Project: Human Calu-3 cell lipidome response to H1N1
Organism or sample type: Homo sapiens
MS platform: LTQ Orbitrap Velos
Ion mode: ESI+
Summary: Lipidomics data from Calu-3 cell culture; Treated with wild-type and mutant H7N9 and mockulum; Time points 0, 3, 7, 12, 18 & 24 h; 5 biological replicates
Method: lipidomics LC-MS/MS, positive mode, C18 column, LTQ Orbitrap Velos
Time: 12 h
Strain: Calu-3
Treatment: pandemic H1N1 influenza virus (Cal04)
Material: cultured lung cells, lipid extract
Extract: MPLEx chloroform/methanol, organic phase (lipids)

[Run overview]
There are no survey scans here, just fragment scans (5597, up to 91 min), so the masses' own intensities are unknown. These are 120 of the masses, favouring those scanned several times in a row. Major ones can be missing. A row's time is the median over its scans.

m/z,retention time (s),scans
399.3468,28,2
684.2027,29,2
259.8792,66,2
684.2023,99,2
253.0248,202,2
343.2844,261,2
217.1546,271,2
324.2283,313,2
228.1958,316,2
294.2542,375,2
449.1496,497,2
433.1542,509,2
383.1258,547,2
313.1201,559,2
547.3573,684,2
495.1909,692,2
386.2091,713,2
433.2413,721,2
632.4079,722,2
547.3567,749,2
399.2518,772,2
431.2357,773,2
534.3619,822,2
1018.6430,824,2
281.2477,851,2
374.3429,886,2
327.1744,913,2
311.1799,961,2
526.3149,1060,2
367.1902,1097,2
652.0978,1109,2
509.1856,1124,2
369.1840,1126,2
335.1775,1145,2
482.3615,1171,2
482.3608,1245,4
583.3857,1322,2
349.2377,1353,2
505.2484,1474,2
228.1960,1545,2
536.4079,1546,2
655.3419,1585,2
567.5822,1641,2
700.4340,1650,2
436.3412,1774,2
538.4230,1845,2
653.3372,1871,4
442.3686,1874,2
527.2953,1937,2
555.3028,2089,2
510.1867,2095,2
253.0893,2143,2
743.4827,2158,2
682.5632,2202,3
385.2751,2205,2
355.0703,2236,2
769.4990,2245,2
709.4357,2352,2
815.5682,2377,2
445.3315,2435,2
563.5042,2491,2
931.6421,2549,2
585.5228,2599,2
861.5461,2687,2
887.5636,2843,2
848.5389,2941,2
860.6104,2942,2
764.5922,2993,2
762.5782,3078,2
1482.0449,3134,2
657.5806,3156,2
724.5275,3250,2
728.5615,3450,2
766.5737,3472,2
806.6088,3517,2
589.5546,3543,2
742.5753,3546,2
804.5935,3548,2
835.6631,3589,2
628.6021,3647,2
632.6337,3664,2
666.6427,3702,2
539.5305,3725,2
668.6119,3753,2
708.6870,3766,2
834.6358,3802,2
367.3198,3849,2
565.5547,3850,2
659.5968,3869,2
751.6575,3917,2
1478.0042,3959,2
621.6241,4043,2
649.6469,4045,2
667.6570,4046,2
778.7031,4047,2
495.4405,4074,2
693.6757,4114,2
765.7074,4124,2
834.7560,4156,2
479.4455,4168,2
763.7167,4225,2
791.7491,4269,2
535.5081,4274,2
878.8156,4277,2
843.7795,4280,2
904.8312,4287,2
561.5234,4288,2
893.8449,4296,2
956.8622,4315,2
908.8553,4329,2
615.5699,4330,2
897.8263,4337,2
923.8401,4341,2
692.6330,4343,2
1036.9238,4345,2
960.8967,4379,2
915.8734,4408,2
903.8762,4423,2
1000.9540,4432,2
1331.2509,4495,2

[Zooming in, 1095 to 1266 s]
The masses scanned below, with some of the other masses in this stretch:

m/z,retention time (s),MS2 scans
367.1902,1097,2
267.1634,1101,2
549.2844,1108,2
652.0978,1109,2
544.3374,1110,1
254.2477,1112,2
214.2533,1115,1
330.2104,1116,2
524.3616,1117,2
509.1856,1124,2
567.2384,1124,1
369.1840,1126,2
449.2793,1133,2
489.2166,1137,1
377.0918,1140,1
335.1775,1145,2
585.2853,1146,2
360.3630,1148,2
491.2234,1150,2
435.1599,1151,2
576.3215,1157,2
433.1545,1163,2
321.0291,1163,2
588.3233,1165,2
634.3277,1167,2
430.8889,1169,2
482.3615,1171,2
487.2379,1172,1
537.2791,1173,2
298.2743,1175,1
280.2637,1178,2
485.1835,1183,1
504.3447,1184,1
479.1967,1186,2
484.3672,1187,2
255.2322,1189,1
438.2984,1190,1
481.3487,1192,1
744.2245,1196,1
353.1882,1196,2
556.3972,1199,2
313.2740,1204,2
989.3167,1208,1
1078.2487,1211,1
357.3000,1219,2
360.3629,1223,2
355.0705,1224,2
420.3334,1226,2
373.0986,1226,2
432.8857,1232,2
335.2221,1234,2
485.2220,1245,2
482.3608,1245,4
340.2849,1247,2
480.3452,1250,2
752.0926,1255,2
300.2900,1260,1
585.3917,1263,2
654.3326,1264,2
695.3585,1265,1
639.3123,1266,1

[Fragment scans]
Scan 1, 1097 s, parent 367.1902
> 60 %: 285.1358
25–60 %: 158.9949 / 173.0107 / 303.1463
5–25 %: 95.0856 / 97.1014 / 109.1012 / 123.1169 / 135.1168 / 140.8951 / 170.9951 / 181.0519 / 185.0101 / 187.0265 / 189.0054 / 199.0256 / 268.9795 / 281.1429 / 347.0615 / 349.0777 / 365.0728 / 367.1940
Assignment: By mass alone: 135.1168 C10H15+, 123.1169 C9H15+, 109.1012 C8H13+, 97.1014 C7H13+, 95.0856 C7H11+.

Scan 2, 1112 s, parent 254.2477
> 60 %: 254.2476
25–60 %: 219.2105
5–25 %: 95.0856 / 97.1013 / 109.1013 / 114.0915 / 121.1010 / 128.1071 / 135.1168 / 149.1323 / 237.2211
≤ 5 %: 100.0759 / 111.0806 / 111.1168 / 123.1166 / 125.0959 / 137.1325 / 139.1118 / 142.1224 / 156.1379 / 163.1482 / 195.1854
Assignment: C16H32NO+; most likely C16H31NO as [M+H]+. No structure assigned. (p = 0.91).
Peak assignments:
95.0856: C7H11+
97.1013: C7H13+
100.0759: C5H10NO+
109.1013: C8H13+
111.0806: C7H11O+
111.1168: C8H15+
114.0915: C6H12NO+
121.1010: C9H13+
123.1166: C9H15+
125.0959: C8H13O+
128.1071: C7H14NO+
135.1168: C10H15+
137.1325: C10H17+
139.1118: C9H15O+
142.1224: C8H16NO+
156.1379: C9H18NO+
219.2105: C16H27+
237.2211: C16H29O+
254.2476: C16H32NO+ (precursor)

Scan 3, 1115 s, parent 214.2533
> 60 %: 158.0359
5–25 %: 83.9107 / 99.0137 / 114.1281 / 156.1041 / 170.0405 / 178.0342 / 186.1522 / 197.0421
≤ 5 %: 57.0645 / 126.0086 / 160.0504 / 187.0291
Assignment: Ion formula probably C14H32N+. Much of the strong signal is not assigned to this ion.

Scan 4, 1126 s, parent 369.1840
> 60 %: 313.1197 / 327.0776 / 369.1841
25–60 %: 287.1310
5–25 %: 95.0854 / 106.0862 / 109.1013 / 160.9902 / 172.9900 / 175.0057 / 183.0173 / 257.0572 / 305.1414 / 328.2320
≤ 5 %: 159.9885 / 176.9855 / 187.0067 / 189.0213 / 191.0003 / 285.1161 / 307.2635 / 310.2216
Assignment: By mass alone: 109.1013 C8H13+, 106.0862 C4H12NO2+, 95.0854 C7H11+.

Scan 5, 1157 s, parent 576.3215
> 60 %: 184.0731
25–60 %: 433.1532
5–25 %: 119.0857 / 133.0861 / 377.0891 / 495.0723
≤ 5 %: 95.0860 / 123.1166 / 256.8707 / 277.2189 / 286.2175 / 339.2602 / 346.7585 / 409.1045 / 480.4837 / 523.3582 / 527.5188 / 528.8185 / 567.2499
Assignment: By mass alone: 133.0861 C6H13O3+, 119.0857 C9H11+.

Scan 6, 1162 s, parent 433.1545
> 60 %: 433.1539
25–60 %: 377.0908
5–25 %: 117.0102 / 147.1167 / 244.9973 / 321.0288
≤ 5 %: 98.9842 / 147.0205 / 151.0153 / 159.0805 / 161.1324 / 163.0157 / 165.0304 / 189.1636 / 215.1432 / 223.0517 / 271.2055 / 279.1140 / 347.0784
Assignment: Mass differences fit C4H8 to 377.0908. By mass alone: 161.1324 C12H17+, 147.1167 C11H15+.

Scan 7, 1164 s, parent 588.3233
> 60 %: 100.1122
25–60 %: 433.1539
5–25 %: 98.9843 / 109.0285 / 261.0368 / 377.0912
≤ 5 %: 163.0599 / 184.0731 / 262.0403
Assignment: By mass alone: 109.0285 C6H5O2+, 100.1122 C6H14N+.

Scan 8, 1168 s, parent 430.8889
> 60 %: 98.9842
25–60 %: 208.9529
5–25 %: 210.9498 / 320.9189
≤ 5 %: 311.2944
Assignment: Reads as inorganic or metal-containing ion. (p = 0.80)

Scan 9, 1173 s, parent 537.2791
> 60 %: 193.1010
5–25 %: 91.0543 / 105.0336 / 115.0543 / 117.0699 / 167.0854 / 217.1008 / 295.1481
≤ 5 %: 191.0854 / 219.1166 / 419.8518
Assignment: By mass alone: 117.0699 C9H9+, 115.0543 C9H7+, 91.0543 C7H7+.

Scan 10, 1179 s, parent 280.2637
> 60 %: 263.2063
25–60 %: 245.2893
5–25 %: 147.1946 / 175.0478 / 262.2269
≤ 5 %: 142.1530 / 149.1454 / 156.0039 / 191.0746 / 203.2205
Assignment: Ion formula C18H34NO+; adduct and structure open. This scan alone may not settle the call. Much of the strong signal is not assigned to this ion.

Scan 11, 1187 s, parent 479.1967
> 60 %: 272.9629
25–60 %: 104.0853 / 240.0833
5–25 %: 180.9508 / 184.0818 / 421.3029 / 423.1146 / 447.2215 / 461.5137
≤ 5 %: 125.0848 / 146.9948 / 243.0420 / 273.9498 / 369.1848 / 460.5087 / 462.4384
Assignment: Ion formula probably C21H37O8P2+. This scan alone may not settle the call. Much of the strong signal is not assigned to this ion.

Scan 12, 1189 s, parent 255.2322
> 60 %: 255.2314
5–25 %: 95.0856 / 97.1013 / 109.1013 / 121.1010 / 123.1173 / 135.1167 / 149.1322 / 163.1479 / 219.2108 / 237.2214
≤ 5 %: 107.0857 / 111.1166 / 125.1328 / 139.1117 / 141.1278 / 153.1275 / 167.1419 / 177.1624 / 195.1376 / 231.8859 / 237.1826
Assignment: Ion formula C16H31O2+; adduct and structure open. (p = 1.00).
Peak assignments:
95.0856: C7H11+
97.1013: C7H13+
107.0857: C8H11+
109.1013: C8H13+
111.1166: C8H15+
121.1010: C9H13+
123.1173: C9H15+
125.1328: C9H17+
135.1167: C10H15+
139.1117: C9H15O+
141.1278: C9H17O+
153.1275: C10H17O+
219.2108: C16H27+
237.2214: C16H29O+
255.2314: C16H31O2+ (precursor)

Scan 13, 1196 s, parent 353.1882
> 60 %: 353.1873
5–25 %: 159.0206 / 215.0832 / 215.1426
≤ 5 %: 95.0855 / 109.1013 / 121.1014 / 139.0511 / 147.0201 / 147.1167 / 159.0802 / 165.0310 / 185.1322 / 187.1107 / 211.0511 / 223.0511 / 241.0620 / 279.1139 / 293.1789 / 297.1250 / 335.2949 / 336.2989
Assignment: Ranked ion formulas (unconfirmed): C19H30O4P+ 0.11. Mass differences fit C4H8 to 297.1250. By mass alone: 147.1167 C11H15+, 121.1014 C9H13+, 109.1013 C8H13+.

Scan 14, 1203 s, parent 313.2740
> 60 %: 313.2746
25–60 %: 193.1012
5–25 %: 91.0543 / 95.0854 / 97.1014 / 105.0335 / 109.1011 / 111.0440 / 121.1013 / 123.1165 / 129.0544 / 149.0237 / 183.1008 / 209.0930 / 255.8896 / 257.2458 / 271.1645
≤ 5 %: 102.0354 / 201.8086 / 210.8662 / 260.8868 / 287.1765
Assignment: Ion formula C19H37O3+; adduct and structure open. This scan alone may not settle the call.

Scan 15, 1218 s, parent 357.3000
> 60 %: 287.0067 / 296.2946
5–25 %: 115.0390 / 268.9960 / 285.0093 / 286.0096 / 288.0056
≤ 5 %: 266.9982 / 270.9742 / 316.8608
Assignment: Ion formula probably C21H41O4+. This scan alone may not settle the call. Much of the strong signal is not assigned to this ion.

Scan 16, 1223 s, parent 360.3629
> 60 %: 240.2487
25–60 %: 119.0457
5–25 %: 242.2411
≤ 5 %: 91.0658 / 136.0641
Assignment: Ion formula C25H46N+; adduct and structure open. This scan alone may not settle the call.

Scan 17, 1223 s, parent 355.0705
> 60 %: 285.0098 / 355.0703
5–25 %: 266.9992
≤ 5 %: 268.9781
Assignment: Reads as siloxane background ion. (p = 0.95)

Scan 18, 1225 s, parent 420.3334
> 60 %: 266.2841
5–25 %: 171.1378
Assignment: Ion formula probably C22H46NO6+. (p = 0.65).
Peak assignments:
171.1378: C10H19O2+
266.2841: C18H36N+

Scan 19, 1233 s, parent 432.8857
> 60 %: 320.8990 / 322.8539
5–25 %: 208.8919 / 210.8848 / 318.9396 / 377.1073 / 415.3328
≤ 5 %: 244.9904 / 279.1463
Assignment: Reads as inorganic or metal-containing ion. This scan alone may not settle the call. (p = 0.78)

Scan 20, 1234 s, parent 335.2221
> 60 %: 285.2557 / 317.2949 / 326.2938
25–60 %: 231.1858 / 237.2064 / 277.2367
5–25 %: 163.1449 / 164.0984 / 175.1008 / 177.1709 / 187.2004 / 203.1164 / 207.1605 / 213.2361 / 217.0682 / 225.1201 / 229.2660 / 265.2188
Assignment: Ion formula C20H31O4+; adduct and structure open. This scan alone may not settle the call.

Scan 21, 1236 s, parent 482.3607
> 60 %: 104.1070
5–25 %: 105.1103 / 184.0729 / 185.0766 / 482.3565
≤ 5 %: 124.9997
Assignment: Probably LPC O-16:0, C24H52NO6P, as [M+H]+. (p = 0.88).
Peak assignments:
104.1070: C5H14NO+
184.0729: C5H15NO4P+
482.3565: C24H53NO6P+ (precursor)

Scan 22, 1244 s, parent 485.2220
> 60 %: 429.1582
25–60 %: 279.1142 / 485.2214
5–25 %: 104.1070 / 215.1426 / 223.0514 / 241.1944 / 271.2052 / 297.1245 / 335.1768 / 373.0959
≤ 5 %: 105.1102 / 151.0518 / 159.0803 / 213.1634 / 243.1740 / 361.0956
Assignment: Mass differences fit C4H8 to 429.1582. By mass alone: 104.1070 C5H14NO+.

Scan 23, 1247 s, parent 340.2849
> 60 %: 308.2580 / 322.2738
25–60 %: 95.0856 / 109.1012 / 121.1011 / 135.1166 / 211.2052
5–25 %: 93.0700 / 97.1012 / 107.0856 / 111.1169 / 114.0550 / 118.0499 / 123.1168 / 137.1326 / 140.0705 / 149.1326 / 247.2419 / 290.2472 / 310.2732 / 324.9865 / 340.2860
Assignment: Ion formula C20H38NO3+; adduct and structure open. (p = 0.99).
Peak assignments:
93.0700: C7H9+
95.0856: C7H11+
97.1012: C7H13+
107.0856: C8H11+
109.1012: C8H13+
111.1169: C8H15+
114.0550: C5H8NO2+
118.0499: C4H8NO3+
121.1011: C9H13+
123.1168: C9H15+
135.1166: C10H15+
137.1326: C10H17+
140.0705: C7H10NO2+
149.1326: C11H17+
211.2052: C14H27O+
247.2419: C18H31+
290.2472: C19H32NO+
308.2580: C19H34NO2+
310.2732: C19H36NO2+
322.2738: C20H36NO2+
340.2860: C20H38NO3+ (precursor)

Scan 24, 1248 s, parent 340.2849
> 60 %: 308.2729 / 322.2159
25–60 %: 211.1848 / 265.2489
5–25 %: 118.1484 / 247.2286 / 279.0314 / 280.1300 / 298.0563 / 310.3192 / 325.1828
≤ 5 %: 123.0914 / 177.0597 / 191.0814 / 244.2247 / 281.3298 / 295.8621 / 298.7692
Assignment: Ion formula probably C20H38NO3+.

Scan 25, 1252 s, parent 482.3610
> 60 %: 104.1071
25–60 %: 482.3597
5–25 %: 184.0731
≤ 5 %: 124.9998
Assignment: Probably LPC O-16:0, C24H52NO6P, as [M+H]+. (p = 0.84).
Peak assignments:
104.1071: C5H14NO+
184.0731: C5H15NO4P+
482.3597: C24H53NO6P+ (precursor)

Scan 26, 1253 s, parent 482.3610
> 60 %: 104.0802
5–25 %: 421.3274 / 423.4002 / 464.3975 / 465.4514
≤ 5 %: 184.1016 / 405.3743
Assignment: Ion formula C24H53NO6P+; adduct and structure open. This scan alone may not settle the call. Much of the strong signal is not assigned to this ion.

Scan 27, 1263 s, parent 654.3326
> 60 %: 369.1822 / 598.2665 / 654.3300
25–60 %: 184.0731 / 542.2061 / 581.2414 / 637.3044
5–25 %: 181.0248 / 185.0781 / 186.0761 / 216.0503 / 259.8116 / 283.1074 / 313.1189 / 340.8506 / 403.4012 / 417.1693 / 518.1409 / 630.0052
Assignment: Ion formula probably C33H54NO8P2+. The call may need more than this one scan. (p = 0.54).
Peak assignments:
184.0731: C5H15NO4P+
313.1189: C15H22O5P+
369.1822: C19H30O5P+
542.2061: C25H38NO8P2+
581.2414: C29H43O8P2+
598.2665: C29H46NO8P2+
637.3044: C33H51O8P2+
654.3300: C33H54NO8P2+ (precursor)

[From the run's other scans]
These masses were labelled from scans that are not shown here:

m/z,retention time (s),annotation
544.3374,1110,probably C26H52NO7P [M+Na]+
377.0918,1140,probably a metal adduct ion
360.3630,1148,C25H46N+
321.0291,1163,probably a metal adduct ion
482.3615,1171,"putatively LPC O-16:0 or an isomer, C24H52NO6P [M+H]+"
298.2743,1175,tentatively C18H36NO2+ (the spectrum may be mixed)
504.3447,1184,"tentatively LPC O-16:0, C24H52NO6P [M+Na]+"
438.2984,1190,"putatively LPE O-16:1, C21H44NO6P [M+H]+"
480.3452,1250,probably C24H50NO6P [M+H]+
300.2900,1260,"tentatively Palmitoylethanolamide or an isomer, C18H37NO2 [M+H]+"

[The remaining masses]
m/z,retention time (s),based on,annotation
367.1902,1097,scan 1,unassigned
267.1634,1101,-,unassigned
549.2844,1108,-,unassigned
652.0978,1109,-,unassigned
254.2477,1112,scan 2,probably C16H31NO [M+H]+
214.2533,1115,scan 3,tentatively C14H32N+ (the spectrum may be mixed)
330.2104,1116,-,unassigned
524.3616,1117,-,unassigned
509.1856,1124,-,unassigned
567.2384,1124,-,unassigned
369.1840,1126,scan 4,unassigned
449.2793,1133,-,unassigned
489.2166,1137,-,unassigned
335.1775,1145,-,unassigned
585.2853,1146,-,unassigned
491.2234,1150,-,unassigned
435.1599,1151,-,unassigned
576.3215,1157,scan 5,unassigned
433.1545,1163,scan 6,unassigned
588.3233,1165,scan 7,unassigned
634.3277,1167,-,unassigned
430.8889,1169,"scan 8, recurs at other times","probably an inorganic or metal-containing ion (perhaps background, or a peak's tail)"
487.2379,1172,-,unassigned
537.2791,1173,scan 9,unassigned
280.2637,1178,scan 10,probably C18H34NO+ (the spectrum may be mixed)
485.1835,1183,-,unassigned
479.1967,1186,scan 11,tentatively C21H37O8P2+ (the spectrum may be mixed)
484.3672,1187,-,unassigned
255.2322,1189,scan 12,C16H31O2+
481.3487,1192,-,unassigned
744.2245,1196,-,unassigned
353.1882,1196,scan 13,unassigned
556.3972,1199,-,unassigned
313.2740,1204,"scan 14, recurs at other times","probably C19H37O3+ (perhaps background, or a peak's tail)"
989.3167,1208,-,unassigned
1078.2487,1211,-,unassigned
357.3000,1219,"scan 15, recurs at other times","tentatively C21H41O4+ (the spectrum may be mixed) (perhaps background, or a peak's tail)"
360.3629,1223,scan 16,probably C25H46N+
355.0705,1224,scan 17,probably a siloxane background ion
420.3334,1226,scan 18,tentatively C22H46NO6+
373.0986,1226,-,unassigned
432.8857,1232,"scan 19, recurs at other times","probably an inorganic or metal-containing ion (perhaps background, or a peak's tail)"
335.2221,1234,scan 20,probably C20H31O4+
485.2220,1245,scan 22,unassigned
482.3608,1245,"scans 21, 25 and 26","likely LPC O-16:0, C24H52NO6P [M+H]+"
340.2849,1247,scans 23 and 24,C20H38NO3+
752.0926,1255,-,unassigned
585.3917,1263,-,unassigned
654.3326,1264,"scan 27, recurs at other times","tentatively C33H54NO8P2+ (perhaps background, or a peak's tail)"
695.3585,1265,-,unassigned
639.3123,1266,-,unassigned